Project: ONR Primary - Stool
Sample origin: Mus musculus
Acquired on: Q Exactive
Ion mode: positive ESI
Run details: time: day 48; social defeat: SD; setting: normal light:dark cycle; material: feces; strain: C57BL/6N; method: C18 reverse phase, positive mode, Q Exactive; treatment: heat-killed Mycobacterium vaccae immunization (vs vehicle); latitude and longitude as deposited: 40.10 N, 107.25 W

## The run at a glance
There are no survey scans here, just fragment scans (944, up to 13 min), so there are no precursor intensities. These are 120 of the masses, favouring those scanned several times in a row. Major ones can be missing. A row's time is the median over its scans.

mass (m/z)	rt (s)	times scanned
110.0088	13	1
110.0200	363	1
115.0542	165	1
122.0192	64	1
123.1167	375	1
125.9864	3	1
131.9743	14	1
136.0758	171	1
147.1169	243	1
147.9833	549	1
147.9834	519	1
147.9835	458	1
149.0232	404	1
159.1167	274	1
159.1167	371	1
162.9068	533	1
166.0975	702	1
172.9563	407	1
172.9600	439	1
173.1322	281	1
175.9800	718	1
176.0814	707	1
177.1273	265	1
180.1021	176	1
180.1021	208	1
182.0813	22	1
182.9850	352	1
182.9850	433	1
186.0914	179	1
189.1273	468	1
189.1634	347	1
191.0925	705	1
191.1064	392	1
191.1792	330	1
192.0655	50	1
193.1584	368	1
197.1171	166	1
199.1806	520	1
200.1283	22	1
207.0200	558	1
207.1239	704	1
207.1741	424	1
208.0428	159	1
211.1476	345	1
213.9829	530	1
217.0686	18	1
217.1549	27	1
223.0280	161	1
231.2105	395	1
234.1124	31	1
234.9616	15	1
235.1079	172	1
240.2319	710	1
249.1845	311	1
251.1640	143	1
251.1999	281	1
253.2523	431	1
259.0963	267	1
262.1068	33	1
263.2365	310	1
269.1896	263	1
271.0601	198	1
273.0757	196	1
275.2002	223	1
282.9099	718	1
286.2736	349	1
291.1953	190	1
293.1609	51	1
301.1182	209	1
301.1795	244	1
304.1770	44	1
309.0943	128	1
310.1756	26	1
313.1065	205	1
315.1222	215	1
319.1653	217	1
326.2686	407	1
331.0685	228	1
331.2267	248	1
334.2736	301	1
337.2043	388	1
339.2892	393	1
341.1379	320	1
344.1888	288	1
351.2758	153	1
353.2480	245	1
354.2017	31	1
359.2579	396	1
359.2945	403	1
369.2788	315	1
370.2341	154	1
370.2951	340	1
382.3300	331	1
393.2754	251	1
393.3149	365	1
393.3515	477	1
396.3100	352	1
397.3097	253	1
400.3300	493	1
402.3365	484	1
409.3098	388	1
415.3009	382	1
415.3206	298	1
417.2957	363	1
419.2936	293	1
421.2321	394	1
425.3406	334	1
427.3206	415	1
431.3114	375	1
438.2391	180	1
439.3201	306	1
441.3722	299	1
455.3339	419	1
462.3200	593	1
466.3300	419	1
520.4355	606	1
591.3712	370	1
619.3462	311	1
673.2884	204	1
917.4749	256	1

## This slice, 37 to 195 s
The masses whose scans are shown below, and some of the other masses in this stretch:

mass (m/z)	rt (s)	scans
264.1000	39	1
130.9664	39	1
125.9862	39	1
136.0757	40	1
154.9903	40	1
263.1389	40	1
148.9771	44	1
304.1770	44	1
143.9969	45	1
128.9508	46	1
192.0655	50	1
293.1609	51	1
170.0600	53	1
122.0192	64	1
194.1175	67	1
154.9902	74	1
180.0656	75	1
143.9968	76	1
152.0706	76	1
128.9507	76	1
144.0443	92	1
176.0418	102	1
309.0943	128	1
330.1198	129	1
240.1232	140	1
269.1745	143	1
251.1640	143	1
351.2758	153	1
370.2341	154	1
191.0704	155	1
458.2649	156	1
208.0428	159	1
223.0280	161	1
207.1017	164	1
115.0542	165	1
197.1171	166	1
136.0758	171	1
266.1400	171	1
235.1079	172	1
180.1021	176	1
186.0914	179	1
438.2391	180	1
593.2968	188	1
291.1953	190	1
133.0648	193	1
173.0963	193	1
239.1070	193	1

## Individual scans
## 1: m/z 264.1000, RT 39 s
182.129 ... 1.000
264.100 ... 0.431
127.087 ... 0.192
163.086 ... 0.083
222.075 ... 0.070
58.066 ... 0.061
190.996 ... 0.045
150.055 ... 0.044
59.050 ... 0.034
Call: Fragments with one fitting formula: 127.087 C6H11N2O+, 58.066 C3H8N+. Candidate ion formulas, none certain: C9H18N3O4S+ 0.10.

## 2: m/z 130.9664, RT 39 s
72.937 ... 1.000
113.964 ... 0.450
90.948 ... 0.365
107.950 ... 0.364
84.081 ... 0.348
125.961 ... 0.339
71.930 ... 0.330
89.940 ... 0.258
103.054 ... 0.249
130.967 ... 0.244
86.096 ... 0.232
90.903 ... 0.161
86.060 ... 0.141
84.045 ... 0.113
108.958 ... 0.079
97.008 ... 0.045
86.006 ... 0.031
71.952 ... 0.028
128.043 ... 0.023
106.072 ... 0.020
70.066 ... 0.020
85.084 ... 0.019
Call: Likely inorganic or metal-containing ion. Estimated probability 0.80.

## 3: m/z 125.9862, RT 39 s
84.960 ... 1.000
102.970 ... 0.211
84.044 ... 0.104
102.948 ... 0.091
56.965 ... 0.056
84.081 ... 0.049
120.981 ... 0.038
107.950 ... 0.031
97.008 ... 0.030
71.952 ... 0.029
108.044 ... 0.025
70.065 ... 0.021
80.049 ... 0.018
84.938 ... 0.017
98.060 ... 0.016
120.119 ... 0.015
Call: Probably not a sample metabolite as such: calcium adduct ion, CaC3H4NO2+. Estimated probability 0.65.

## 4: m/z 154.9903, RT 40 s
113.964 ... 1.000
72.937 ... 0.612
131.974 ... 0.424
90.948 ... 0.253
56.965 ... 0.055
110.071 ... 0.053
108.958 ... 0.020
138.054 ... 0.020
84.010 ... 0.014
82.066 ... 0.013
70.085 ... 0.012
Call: Likely inorganic or metal-containing ion. Estimated probability 0.80.

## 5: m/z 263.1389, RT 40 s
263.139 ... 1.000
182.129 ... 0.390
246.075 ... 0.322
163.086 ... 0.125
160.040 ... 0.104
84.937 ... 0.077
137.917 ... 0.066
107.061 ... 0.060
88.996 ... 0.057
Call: Ion formula probably C14H19N2O3+. This ion alone may not settle the call.

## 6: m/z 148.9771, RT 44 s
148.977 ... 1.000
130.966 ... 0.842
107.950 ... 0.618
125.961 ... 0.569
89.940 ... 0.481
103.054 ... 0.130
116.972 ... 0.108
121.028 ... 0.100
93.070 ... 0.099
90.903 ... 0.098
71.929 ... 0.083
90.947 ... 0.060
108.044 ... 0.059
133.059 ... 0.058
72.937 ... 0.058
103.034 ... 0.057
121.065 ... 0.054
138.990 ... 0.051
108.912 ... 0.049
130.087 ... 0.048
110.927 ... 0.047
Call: Likely inorganic or metal-containing ion. Estimated probability 0.80.

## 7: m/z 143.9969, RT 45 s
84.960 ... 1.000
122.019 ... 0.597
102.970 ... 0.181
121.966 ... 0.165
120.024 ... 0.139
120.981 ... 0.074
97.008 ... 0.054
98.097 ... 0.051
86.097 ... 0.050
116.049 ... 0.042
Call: Likely inorganic or metal-containing ion. This scan alone may not settle the call. Estimated probability 0.77.

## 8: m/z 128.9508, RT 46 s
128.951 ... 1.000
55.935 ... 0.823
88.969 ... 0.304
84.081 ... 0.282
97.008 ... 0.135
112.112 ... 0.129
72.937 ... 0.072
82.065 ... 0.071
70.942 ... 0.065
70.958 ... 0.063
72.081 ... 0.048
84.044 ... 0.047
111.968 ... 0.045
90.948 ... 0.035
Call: Likely inorganic or metal-containing ion. Estimated probability 0.80.

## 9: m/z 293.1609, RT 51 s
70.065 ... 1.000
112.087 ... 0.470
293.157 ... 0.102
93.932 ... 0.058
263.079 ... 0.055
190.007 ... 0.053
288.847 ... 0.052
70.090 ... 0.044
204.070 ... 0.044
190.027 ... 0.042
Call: C14H21N4O3+; most likely C14H20N4O3 as [M+H]+. No structure assigned. This scan alone may not settle the call. Estimated probability 0.71.
Assigned peaks:
  112.087 C5H10N3+
  70.065 C4H8N+

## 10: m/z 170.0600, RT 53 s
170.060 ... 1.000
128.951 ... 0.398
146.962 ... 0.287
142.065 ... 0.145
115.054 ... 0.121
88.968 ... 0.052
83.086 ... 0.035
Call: The ion is C11H8NO+.

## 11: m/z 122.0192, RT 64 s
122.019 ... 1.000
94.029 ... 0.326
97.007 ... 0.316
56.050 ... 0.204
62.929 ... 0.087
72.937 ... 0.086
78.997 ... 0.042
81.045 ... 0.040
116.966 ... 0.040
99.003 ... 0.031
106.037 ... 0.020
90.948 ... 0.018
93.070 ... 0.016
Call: Unknown.

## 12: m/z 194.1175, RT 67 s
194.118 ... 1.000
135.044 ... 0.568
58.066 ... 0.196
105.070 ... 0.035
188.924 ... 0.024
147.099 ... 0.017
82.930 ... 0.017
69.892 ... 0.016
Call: [M]+ of C11H16NO2; best candidate, uncertain: (4-carboxyphenyl)methyl-trimethylazanium, C[N+](C)(C)Cc1ccc(C(=O)O)cc1. Estimated probability 0.57.
Assigned peaks:
  194.118 precursor
  135.044 C8H7O2+ (loss of C3H9N)
  105.070 C8H9+ (loss of C3H7NO2)
  58.066 C3H8N+
Structure candidates for C11H16NO2 [M]+, most likely first:
  (4-carboxyphenyl)methyl-trimethylazanium, C[N+](C)(C)Cc1ccc(C(=O)O)cc1 (57%)
  (3-carboxyphenyl)methyl-trimethylazanium, C[N+](C)(C)Cc1cccc(C(=O)O)c1 (6%)
  other (37%)

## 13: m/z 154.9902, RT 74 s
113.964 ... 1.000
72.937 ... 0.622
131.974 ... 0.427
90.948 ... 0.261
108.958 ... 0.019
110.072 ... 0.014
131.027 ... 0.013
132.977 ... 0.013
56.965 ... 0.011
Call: Likely inorganic or metal-containing ion. Estimated probability 0.80.

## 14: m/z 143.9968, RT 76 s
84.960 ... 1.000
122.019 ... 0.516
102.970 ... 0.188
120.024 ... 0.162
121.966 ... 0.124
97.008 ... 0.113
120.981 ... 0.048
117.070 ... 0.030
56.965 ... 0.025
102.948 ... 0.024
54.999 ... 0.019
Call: Likely inorganic or metal-containing ion. This scan alone may not settle the call. Estimated probability 0.78.

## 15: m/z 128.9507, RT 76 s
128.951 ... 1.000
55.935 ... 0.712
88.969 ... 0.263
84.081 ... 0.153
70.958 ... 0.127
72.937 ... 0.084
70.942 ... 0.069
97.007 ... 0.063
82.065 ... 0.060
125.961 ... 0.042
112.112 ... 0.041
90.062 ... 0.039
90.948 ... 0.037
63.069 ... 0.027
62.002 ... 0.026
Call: Likely inorganic or metal-containing ion. Estimated probability 0.80.

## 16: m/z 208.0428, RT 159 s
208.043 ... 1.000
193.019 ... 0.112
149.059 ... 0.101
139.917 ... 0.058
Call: Ion formula probably C10H10NO2S+. Estimated probability 0.55.
Assigned peaks:
  208.043 precursor
  193.019 C9H7NO2S+•
  149.059 C9H9O2+ (loss of CHNS)

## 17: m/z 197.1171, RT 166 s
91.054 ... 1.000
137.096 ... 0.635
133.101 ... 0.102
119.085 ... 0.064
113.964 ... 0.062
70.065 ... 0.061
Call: C11H17O3+; most likely C11H16O3 as [M+H]+. No structure assigned. Estimated probability 0.78.
Assigned peaks:
  137.096 C9H13O+ (loss of C2H4O2)
  133.101 C10H13+ (loss of CH2O2 + H2O)
  119.085 C9H11+ (loss of C2H6O3)
  91.054 C7H7+

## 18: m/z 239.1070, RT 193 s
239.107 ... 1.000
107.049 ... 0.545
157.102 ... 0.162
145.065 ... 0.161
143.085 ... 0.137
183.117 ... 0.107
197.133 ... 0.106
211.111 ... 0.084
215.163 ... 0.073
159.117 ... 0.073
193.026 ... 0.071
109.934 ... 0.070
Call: Ion formula probably C16H15O2+. Estimated probability 0.67.
Assigned peaks:
  239.107 precursor
  211.111 C15H15O+ (loss of CO)
  183.117 C14H15+ (loss of C2O2)
  157.102 C12H13+ (loss of C4H2O2)
  145.065 C10H9O+ (loss of C6H6O)
  143.085 C11H11+ (loss of C5H4O2)
  107.049 C7H7O+

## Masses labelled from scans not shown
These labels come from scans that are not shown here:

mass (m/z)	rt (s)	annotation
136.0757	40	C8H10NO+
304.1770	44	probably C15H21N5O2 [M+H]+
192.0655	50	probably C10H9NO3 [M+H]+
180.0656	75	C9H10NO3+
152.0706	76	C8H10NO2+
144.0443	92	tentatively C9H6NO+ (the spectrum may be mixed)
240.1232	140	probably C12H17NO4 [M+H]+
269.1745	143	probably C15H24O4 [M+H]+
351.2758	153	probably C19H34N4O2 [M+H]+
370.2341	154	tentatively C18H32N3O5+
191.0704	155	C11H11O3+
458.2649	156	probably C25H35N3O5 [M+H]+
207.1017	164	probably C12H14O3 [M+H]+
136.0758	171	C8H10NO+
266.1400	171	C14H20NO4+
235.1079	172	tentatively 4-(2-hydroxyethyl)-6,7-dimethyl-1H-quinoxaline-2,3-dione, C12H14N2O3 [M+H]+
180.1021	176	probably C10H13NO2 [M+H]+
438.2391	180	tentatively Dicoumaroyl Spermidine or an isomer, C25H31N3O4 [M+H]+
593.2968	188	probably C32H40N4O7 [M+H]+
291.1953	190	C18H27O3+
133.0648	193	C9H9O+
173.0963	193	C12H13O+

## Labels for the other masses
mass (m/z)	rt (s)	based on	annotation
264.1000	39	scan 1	unknown
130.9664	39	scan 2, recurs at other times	probably an inorganic or metal-containing ion (perhaps background, or a peak's tail)
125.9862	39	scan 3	probably a calcium adduct ion
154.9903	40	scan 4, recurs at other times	probably an inorganic or metal-containing ion (perhaps background, or a peak's tail)
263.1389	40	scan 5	tentatively C14H19N2O3+
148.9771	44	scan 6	probably an inorganic or metal-containing ion
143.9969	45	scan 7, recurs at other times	probably an inorganic or metal-containing ion (perhaps background, or a peak's tail)
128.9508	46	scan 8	probably an inorganic or metal-containing ion
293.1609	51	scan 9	probably C14H20N4O3 [M+H]+
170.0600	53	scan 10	probably C11H8NO+
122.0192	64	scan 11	unknown
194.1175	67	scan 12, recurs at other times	tentatively (4-carboxyphenyl)methyl-trimethylazanium, C11H16NO2 [M]+, usually a lab contaminant (perhaps background, or a peak's tail)
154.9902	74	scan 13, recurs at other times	probably an inorganic or metal-containing ion (perhaps background, or a peak's tail)
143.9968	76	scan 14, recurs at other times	probably an inorganic or metal-containing ion (perhaps background, or a peak's tail)
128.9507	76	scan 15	probably an inorganic or metal-containing ion
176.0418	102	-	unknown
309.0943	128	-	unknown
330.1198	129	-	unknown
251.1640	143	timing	probably [M+H-H2O]+ of the molecule that gives 269.1745 (C15H24O4)
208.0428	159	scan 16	tentatively C10H10NO2S+
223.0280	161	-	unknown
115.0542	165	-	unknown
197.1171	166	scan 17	probably C11H16O3 [M+H]+
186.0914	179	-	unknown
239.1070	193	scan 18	tentatively C16H15O2+

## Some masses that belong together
- At 143 s, 2 masses probably come from one molecule, C15H24O4: 269.1745 [M+H]+ and 251.1640 [M+H-H2O]+.